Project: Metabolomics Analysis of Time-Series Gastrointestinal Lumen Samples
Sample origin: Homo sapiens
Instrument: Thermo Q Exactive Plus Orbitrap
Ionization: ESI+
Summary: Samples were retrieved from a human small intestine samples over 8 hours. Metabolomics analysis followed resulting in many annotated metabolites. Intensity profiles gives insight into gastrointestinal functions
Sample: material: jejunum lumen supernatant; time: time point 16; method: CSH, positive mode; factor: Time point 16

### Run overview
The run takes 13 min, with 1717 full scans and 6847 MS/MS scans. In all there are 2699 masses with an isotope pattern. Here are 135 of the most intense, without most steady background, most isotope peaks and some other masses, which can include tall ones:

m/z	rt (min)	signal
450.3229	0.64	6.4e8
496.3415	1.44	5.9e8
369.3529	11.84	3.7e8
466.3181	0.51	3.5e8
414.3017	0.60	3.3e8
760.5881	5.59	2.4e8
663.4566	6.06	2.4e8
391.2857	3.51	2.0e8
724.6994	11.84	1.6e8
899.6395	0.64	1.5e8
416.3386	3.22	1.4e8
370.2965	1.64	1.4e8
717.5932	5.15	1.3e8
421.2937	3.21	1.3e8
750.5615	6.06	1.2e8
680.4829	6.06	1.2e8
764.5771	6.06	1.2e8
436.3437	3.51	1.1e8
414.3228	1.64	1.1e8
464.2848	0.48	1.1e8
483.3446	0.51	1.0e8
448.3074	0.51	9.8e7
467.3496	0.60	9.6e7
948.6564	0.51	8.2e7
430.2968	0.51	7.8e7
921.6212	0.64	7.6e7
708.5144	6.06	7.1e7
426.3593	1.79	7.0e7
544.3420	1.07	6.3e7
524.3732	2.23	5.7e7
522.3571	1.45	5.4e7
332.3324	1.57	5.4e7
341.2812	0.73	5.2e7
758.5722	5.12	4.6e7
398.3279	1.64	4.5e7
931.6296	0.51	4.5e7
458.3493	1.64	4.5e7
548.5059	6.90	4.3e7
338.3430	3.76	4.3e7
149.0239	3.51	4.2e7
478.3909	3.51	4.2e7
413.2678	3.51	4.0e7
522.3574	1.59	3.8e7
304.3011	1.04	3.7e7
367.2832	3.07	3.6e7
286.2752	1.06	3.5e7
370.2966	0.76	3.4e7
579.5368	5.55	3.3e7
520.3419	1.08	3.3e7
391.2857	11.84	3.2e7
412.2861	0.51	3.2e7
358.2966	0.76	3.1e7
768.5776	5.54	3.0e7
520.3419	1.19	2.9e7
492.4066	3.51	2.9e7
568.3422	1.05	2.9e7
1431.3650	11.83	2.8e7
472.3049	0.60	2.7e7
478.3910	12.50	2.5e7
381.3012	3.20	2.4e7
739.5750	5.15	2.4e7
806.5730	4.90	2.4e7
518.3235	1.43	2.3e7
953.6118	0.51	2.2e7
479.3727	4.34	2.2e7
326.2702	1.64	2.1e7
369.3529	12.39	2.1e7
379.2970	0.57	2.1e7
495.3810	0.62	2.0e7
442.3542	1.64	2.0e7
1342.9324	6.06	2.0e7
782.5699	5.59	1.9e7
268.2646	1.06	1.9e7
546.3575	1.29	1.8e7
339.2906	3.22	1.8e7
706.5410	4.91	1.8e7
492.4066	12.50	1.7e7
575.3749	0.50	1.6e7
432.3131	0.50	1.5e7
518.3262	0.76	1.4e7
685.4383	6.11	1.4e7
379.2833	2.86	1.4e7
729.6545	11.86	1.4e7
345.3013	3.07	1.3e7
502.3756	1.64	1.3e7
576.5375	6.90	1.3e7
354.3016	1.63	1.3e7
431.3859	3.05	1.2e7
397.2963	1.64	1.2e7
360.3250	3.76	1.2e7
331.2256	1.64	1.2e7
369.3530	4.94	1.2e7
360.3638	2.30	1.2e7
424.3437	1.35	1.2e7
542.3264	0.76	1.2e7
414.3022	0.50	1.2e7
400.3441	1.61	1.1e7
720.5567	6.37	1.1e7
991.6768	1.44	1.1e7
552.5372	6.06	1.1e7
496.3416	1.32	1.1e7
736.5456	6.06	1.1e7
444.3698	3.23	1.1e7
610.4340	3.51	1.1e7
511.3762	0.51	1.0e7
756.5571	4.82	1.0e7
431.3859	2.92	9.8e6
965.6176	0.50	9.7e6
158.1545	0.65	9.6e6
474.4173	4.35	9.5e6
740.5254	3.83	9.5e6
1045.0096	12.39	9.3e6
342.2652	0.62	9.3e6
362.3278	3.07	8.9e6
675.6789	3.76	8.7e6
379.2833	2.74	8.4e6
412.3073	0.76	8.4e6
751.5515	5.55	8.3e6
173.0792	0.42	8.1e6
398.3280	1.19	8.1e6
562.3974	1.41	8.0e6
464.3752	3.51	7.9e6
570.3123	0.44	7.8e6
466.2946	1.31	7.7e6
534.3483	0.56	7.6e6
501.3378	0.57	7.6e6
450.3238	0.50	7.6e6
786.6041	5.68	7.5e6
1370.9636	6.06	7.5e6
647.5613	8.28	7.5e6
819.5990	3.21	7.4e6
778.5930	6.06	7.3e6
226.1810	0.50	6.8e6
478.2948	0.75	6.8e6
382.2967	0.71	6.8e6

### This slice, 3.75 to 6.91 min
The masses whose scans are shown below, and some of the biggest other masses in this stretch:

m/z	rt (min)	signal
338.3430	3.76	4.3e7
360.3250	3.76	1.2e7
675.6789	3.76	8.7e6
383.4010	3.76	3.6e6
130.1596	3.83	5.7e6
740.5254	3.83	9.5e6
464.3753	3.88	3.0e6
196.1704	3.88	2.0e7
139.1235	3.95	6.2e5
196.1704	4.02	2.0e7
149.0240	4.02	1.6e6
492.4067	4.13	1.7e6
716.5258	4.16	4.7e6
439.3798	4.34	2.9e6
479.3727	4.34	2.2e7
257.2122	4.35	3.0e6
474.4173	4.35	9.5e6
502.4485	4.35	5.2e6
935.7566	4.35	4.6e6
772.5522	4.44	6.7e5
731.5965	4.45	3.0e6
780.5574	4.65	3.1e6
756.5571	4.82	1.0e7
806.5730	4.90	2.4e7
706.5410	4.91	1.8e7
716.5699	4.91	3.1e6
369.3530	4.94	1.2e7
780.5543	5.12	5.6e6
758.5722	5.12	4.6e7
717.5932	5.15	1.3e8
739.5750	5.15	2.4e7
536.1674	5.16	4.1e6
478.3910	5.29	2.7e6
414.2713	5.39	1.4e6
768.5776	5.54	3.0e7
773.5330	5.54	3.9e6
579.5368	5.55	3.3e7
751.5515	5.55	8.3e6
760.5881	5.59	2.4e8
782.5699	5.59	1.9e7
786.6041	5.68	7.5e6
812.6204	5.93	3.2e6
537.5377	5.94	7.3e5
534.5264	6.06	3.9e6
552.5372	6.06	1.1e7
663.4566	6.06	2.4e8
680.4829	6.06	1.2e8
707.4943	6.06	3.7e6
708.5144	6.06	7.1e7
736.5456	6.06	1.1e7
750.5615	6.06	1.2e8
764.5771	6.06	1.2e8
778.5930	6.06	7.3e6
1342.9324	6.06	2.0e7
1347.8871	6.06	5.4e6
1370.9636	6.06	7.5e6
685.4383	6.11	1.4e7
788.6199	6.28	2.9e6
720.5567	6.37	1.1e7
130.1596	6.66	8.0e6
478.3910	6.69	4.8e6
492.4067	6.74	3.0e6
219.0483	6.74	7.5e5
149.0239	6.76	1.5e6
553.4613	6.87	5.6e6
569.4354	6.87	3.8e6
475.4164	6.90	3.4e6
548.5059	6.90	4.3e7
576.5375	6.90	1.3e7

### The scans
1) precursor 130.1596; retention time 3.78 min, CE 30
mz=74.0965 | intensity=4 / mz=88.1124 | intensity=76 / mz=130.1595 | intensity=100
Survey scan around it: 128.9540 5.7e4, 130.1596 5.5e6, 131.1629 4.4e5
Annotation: Composition C8H20N+; not identified further. Class: Organonitrogen compounds.
Peaks:
- 74.0965 C4H12N+
- 88.1124 C5H14N+
- 130.1595 precursor

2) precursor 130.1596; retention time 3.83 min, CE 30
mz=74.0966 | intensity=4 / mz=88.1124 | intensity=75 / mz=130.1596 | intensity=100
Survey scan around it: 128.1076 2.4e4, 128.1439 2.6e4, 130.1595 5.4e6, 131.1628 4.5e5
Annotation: Composition C8H20N+; not identified further. Class: Organonitrogen compounds.
Peaks:
- 74.0966 C4H12N+
- 88.1124 C5H14N+
- 130.1596 precursor

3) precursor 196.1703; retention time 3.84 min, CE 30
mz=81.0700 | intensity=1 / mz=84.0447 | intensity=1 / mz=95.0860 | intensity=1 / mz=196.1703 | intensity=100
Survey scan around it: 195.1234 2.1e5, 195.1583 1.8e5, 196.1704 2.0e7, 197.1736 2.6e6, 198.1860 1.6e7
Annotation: Composition C12H22NO+; not identified further.
Peaks:
- 81.0700 C6H9+
- 84.0447 C4H6NO+
- 95.0860 C7H11+
- 196.1703 precursor

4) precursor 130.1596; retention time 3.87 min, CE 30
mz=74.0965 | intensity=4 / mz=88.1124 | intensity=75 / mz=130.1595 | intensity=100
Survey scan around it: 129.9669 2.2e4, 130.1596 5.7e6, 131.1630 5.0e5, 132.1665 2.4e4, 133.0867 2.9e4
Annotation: Composition C8H20N+; not identified further. Class: Organonitrogen compounds.
Peaks:
- 74.0965 C4H12N+
- 88.1124 C5H14N+
- 130.1595 precursor

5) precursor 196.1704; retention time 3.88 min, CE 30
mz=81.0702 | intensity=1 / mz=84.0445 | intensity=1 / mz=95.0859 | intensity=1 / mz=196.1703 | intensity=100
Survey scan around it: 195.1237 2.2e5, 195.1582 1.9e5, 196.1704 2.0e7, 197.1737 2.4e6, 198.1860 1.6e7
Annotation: Composition C12H22NO+; not identified further.
Peaks:
- 81.0702 C6H9+
- 84.0445 C4H6NO+
- 95.0859 C7H11+
- 196.1703 precursor

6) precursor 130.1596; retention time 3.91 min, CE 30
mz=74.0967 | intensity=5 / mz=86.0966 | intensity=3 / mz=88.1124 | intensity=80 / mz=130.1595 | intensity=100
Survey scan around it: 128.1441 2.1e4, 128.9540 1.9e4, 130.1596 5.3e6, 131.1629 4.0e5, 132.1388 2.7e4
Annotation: Composition C8H20N+; not identified further. Class: Organonitrogen compounds.
Peaks:
- 74.0967 C4H12N+
- 88.1124 C5H14N+
- 130.1595 precursor

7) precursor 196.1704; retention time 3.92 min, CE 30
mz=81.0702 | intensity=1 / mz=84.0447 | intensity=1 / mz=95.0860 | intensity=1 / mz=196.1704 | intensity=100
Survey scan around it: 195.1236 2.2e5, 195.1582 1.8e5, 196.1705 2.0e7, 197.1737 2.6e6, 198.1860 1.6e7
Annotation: Composition C12H22NO+; not identified further.
Peaks:
- 81.0702 C6H9+
- 84.0447 C4H6NO+
- 95.0860 C7H11+
- 196.1704 precursor

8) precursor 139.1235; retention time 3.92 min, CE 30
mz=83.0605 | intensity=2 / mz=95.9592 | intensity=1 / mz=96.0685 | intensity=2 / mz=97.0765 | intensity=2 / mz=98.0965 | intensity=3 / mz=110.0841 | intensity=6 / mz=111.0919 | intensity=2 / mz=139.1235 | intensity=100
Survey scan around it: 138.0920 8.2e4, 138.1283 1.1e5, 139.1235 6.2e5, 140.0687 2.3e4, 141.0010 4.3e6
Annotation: Composition C8H15N2+; not identified further.
Peaks:
- 83.0605 C4H7N2+
- 97.0765 C5H9N2+
- 98.0965 C6H12N+
- 111.0919 C6H11N2+
- 139.1235 precursor

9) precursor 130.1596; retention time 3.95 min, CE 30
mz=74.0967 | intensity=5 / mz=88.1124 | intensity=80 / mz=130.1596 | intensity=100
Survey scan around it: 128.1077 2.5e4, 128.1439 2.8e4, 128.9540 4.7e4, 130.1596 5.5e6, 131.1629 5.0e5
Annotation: Composition C8H20N+; not identified further. Class: Organonitrogen compounds.
Peaks:
- 74.0967 C4H12N+
- 88.1124 C5H14N+
- 130.1596 precursor

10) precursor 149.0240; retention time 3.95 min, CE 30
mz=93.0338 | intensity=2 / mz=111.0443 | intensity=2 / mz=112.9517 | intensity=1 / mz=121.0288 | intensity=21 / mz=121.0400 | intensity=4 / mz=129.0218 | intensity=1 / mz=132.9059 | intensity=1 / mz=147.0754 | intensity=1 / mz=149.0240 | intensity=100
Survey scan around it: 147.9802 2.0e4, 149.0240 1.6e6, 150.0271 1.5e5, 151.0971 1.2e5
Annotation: Composition C8H5O3+; not identified further. Possibly formed in the source.
Peaks:
- 93.0338 C6H5O+
- 121.0288 C7H5O2+
- 149.0240 precursor

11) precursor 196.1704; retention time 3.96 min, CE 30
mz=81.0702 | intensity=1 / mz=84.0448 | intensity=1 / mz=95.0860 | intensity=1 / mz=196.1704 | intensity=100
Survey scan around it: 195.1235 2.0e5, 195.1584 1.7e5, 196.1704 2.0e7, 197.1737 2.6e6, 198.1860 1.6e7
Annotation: Composition C12H22NO+; not identified further.
Peaks:
- 81.0702 C6H9+
- 84.0448 C4H6NO+
- 95.0860 C7H11+
- 196.1704 precursor

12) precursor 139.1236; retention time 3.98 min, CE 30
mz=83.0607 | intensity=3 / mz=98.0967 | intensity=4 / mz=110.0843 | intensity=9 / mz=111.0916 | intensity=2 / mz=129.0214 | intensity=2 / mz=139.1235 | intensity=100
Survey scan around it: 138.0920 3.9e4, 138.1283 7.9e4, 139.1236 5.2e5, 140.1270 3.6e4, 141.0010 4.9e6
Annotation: Composition C8H15N2+; not identified further.
Peaks:
- 83.0607 C4H7N2+
- 98.0967 C6H12N+
- 111.0916 C6H11N2+
- 139.1235 precursor

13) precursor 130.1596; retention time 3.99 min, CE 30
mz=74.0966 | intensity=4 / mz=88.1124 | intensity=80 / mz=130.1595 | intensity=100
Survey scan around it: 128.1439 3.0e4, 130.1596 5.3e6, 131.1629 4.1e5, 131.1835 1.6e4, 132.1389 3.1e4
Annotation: Composition C8H20N+; not identified further. Class: Organonitrogen compounds.
Peaks:
- 74.0966 C4H12N+
- 88.1124 C5H14N+
- 130.1595 precursor

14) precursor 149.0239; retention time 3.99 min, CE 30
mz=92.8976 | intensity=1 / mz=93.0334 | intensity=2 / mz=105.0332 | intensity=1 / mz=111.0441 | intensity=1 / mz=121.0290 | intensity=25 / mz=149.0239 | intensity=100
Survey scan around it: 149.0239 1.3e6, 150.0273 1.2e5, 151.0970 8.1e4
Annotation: Composition C8H5O3+; not identified further. Possibly formed in the source.
Peaks:
- 93.0334 C6H5O+
- 105.0332 C7H5O+
- 121.0290 C7H5O2+
- 149.0239 precursor

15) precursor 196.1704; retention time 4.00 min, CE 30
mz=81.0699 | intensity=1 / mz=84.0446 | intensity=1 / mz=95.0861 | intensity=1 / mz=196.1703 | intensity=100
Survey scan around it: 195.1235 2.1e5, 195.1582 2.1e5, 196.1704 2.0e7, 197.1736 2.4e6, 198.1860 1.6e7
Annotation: Composition C12H22NO+; not identified further.
Peaks:
- 81.0699 C6H9+
- 84.0446 C4H6NO+
- 95.0861 C7H11+
- 196.1703 precursor

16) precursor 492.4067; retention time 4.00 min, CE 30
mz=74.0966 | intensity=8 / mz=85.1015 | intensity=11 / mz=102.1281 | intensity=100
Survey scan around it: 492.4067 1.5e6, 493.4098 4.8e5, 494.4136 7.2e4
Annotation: Tentative composition C30H54NO4+.
Peaks:
- 74.0966 C4H12N+
- 85.1015 C6H13+
- 102.1281 C6H16N+

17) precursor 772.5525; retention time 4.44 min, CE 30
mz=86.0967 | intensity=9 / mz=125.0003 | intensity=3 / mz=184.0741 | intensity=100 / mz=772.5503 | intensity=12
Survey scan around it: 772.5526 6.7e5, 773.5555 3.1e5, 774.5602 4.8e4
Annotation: Probably PC 34:3;O, C42H78NO9P, as [M+H]+.
Peaks:
- 86.0967 C5H12N+
- 184.0741 C5H15NO4P+
- 772.5503 precursor

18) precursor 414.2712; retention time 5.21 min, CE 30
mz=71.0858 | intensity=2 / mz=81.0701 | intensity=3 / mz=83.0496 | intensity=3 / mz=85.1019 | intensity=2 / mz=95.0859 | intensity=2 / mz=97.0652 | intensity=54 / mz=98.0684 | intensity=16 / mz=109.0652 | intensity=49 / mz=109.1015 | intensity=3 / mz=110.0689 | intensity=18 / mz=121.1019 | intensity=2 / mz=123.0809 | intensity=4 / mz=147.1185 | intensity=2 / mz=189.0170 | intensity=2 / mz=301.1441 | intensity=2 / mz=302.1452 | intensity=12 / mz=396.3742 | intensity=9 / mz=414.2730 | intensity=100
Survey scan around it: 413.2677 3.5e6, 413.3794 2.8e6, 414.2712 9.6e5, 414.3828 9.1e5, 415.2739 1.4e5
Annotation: Tentative composition C18H40NO9+. The call may need more than this one scan.
Peaks:
- 71.0858 C5H11+
- 81.0701 C6H9+
- 83.0496 C5H7O+
- 97.0652 C6H9O+
- 109.0652 C7H9O+
- 109.1015 C8H13+
- 123.0809 C8H11O+
- 302.1452 C10H24NO9+
- 414.2730 precursor

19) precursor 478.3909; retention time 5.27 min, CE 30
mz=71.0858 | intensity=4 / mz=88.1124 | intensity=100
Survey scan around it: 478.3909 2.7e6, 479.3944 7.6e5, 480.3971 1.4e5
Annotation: Tentative composition C29H52NO4+.
Peaks:
- 88.1124 C5H14N+

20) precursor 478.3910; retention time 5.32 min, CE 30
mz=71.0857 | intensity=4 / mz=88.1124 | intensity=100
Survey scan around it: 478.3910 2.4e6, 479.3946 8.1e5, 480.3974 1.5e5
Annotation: Tentative composition C29H52NO4+.
Peaks:
- 88.1124 C5H14N+

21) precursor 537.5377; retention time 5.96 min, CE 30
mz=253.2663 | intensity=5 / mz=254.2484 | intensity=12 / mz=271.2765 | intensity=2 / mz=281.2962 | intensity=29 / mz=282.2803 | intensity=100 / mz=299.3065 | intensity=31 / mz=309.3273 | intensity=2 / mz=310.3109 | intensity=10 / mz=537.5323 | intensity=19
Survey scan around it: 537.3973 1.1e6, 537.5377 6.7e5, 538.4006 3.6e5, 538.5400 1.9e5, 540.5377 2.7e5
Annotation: Tentatively N-[2-(hexadecanoylamino)ethyl]hexadecanamide, CCCCCCCCCCCCCCCC(=O)NCCNC(=O)CCCCCCCCCCCCCCC or a related isomer (C34H68N2O2, [M+H]+). Class: Fatty Acyls. The spectrum may be mixed.
Peaks:
- 254.2484 C16H32NO+
- 281.2962 C18H37N2+
- 282.2803 C18H36NO+
- 299.3065 C18H39N2O+
- 310.3109 C20H40NO+
- 537.5323 precursor

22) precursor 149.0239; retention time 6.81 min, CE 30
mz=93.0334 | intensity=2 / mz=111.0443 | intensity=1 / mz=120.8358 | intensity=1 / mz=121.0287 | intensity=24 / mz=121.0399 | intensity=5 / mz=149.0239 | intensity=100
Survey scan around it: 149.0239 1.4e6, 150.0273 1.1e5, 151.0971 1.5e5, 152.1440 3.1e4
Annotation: Composition C8H5O3+; not identified further. Possibly formed in the source.
Peaks:
- 93.0334 C6H5O+
- 121.0287 C7H5O2+
- 149.0239 precursor

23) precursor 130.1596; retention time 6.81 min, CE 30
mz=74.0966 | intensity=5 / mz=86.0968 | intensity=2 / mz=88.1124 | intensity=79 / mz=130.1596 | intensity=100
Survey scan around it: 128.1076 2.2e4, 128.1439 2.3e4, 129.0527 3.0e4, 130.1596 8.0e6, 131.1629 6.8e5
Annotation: Composition C8H20N+; not identified further. Class: Organonitrogen compounds.
Peaks:
- 74.0966 C4H12N+
- 88.1124 C5H14N+
- 130.1596 precursor

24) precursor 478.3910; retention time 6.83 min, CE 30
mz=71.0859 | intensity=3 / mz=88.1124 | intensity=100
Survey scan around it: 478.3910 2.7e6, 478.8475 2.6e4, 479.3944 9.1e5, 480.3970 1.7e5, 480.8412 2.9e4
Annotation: Composition C29H52NO4+; not identified further. Class: Steroids and steroid derivatives.
Peaks:
- 88.1124 C5H14N+

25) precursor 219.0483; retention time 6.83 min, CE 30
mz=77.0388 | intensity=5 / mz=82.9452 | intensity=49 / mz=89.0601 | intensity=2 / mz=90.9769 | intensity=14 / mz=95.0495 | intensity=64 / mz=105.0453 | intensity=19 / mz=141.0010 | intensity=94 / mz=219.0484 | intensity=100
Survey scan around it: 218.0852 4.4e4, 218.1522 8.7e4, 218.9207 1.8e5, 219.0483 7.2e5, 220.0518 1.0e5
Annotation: Diphenylsulfone, O=S(=O)(c1ccccc1)c1ccccc1; C12H10O2S, [M+H]+. No standard was run. Class: Benzene and substituted derivatives.
Candidates for C12H10O2S [M+H]+, with the chance of each:
- Diphenylsulfone, O=S(=O)(c1ccccc1)c1ccccc1: 0.91
- something else: 0.09
Peaks:
- 77.0388 C6H5+ phenyl
- 95.0495 C6H7O+
- 141.0010 C6H5O2S+ (*S(=O)(=O)c1ccccc1)
- 219.0484 precursor

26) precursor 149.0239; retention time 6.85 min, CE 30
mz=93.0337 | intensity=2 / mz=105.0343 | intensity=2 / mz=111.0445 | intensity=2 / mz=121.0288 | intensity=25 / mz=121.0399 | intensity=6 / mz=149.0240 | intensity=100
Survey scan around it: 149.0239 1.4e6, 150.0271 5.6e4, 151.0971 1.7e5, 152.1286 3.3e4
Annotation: Composition C8H5O3+; not identified further. Possibly formed in the source.
Peaks:
- 93.0337 C6H5O+
- 105.0343 C7H5O+
- 121.0288 C7H5O2+
- 149.0240 precursor

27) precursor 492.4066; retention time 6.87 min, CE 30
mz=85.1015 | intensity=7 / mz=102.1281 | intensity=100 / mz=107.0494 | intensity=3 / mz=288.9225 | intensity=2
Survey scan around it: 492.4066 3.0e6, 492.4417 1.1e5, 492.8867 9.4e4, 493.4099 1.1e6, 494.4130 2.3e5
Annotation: Tentative composition C30H54NO4+.
Peaks:
- 85.1015 C6H13+

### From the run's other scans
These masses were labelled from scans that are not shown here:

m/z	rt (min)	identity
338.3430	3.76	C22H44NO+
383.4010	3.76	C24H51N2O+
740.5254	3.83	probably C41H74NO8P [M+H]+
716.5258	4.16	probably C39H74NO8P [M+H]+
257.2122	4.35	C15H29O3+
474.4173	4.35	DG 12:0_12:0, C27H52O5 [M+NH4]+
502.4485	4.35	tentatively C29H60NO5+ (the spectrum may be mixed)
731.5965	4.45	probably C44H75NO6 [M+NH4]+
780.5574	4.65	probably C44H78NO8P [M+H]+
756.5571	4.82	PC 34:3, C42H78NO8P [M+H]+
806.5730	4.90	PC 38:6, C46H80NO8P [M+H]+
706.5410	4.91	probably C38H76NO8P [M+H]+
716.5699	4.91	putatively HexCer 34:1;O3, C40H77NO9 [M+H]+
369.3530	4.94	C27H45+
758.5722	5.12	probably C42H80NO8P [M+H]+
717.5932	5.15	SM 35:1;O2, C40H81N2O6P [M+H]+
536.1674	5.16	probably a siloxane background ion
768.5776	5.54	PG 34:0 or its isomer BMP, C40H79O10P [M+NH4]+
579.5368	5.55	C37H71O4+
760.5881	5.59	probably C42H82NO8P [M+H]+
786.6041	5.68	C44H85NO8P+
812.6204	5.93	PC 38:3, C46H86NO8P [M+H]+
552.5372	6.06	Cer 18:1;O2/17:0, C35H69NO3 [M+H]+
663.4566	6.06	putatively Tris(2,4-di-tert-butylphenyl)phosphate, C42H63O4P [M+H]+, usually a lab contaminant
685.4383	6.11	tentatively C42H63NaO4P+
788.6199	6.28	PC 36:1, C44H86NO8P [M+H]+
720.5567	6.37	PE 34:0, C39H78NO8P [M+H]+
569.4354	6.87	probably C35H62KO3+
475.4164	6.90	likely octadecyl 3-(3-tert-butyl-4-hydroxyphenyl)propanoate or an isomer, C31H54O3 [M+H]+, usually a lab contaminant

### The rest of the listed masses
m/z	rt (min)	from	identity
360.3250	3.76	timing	probably [M+Na]+ of the molecule that gives 338.3430 (C22H43NO)
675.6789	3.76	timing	probably [2M+H]+ of the molecule that gives 338.3430 (C22H43NO)
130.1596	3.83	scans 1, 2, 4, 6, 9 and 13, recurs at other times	C8H20N+ (perhaps background, or a peak's tail)
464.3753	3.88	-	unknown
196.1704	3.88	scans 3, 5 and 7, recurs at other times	C12H22NO+ (perhaps background, or a peak's tail)
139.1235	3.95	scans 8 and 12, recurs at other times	C8H15N2+ (perhaps background, or a peak's tail)
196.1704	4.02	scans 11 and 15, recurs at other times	C12H22NO+ (perhaps background, or a peak's tail)
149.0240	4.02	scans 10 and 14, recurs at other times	C8H5O3+ (perhaps background, or a peak's tail)
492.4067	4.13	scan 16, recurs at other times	tentatively C30H54NO4+ (perhaps background, or a peak's tail)
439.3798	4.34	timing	probably [M+H-H2O]+ of the molecule that gives 474.4173 (DG 12:0_12:0)
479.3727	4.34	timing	probably [M+Na]+ of the molecule that gives 474.4173 (DG 12:0_12:0)
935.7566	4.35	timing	probably [2M+Na]+ of the molecule that gives 474.4173 (DG 12:0_12:0)
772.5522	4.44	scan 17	likely PC 34:3;O, C42H78NO9P [M+H]+
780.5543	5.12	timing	probably [M+Na]+ of the molecule that gives 758.5722 (C42H80NO8P)
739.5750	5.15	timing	probably [M+Na]+ of the molecule that gives 717.5932 (SM 35:1;O2)
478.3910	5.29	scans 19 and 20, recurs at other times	tentatively C29H52NO4+ (perhaps background, or a peak's tail)
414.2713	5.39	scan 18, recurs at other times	tentatively C18H40NO9+ (perhaps background, or a peak's tail)
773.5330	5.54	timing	probably [M+Na]+ of the molecule that gives 768.5776 (PG 34:0 or its isomer BMP)
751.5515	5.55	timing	probably [M+H]+ of the molecule that gives 768.5776 (PG 34:0 or its isomer BMP)
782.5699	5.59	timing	probably [M+Na]+ of the molecule that gives 760.5881 (C42H82NO8P)
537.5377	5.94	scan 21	tentatively N-[2-(hexadecanoylamino)ethyl]hexadecanamide or an isomer, C34H68N2O2 [M+H]+ (the spectrum may be mixed), usually a lab contaminant
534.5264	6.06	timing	probably [M+H-H2O]+ of the molecule that gives 552.5372 (Cer 18:1;O2/17:0)
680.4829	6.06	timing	probably [M+NH4]+ of the molecule that gives 663.4566 (putatively Tris(2,4-di-tert-butylphenyl)phosphate), usually a lab contaminant
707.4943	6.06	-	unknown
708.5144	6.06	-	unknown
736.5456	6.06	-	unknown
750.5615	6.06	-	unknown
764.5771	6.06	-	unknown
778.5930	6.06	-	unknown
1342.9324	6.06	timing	probably [2M+NH4]+ of the molecule that gives 663.4566 (putatively Tris(2,4-di-tert-butylphenyl)phosphate), usually a lab contaminant
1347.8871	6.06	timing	probably [2M+Na]+ of the molecule that gives 663.4566 (putatively Tris(2,4-di-tert-butylphenyl)phosphate), usually a lab contaminant
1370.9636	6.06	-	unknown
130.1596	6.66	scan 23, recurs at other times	C8H20N+ (perhaps background, or a peak's tail)
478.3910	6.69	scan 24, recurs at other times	C29H52NO4+ (perhaps background, or a peak's tail)
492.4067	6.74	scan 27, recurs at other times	tentatively C30H54NO4+ (perhaps background, or a peak's tail)
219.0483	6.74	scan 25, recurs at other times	Diphenylsulfone, C12H10O2S [M+H]+, usually a lab contaminant (perhaps background, or a peak's tail)
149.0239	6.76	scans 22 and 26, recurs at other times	C8H5O3+ (perhaps background, or a peak's tail)
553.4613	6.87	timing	probably [M+Na]+ of the molecule that gives 569.4354 (C35H62O3)
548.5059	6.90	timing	probably [M+NH4]+ of the molecule that gives 569.4354 (C35H62O3)
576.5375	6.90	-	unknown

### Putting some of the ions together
- At 3.76 min, 3 masses probably come from one molecule, C22H43NO: 338.3430 [M+H]+, 360.3250 [M+Na]+ and 675.6789 [2M+H]+.
- At 4.35 min, 4 masses probably come from one molecule, DG 12:0_12:0 (C27H52O5): 474.4173 [M+NH4]+, 479.3727 [M+Na]+, 439.3798 [M+H-H2O]+ and 935.7566 [2M+Na]+.
- At 5.12 min, 2 masses probably come from one molecule, C42H80NO8P: 758.5722 [M+H]+ and 780.5543 [M+Na]+.
- At 5.15 min, 2 masses probably come from one molecule, SM 35:1;O2 (C40H81N2O6P): 717.5932 [M+H]+ and 739.5750 [M+Na]+.
- At 5.54 min, 3 masses probably come from one molecule, PG 34:0 or its isomer BMP (C40H79O10P): 768.5776 [M+NH4]+, 751.5515 [M+H]+ and 773.5330 [M+Na]+.
- At 5.59 min, 2 masses probably come from one molecule, C42H82NO8P: 760.5881 [M+H]+ and 782.5699 [M+Na]+.
- At 6.06 min, 4 masses probably come from one molecule, putatively Tris(2,4-di-tert-butylphenyl)phosphate (C42H63O4P), usually a lab contaminant: 663.4566 [M+H]+, 680.4829 [M+NH4]+, 1347.8871 [2M+Na]+ and 1342.9324 [2M+NH4]+.
- At 6.06 min, 2 masses probably come from one molecule, Cer 18:1;O2/17:0 (C35H69NO3): 552.5372 [M+H]+ and 534.5264 [M+H-H2O]+.
- At 6.87 min, 3 masses probably come from one molecule, C35H62O3: 569.4354 [M+K]+, 553.4613 [M+Na]+ and 548.5059 [M+NH4]+.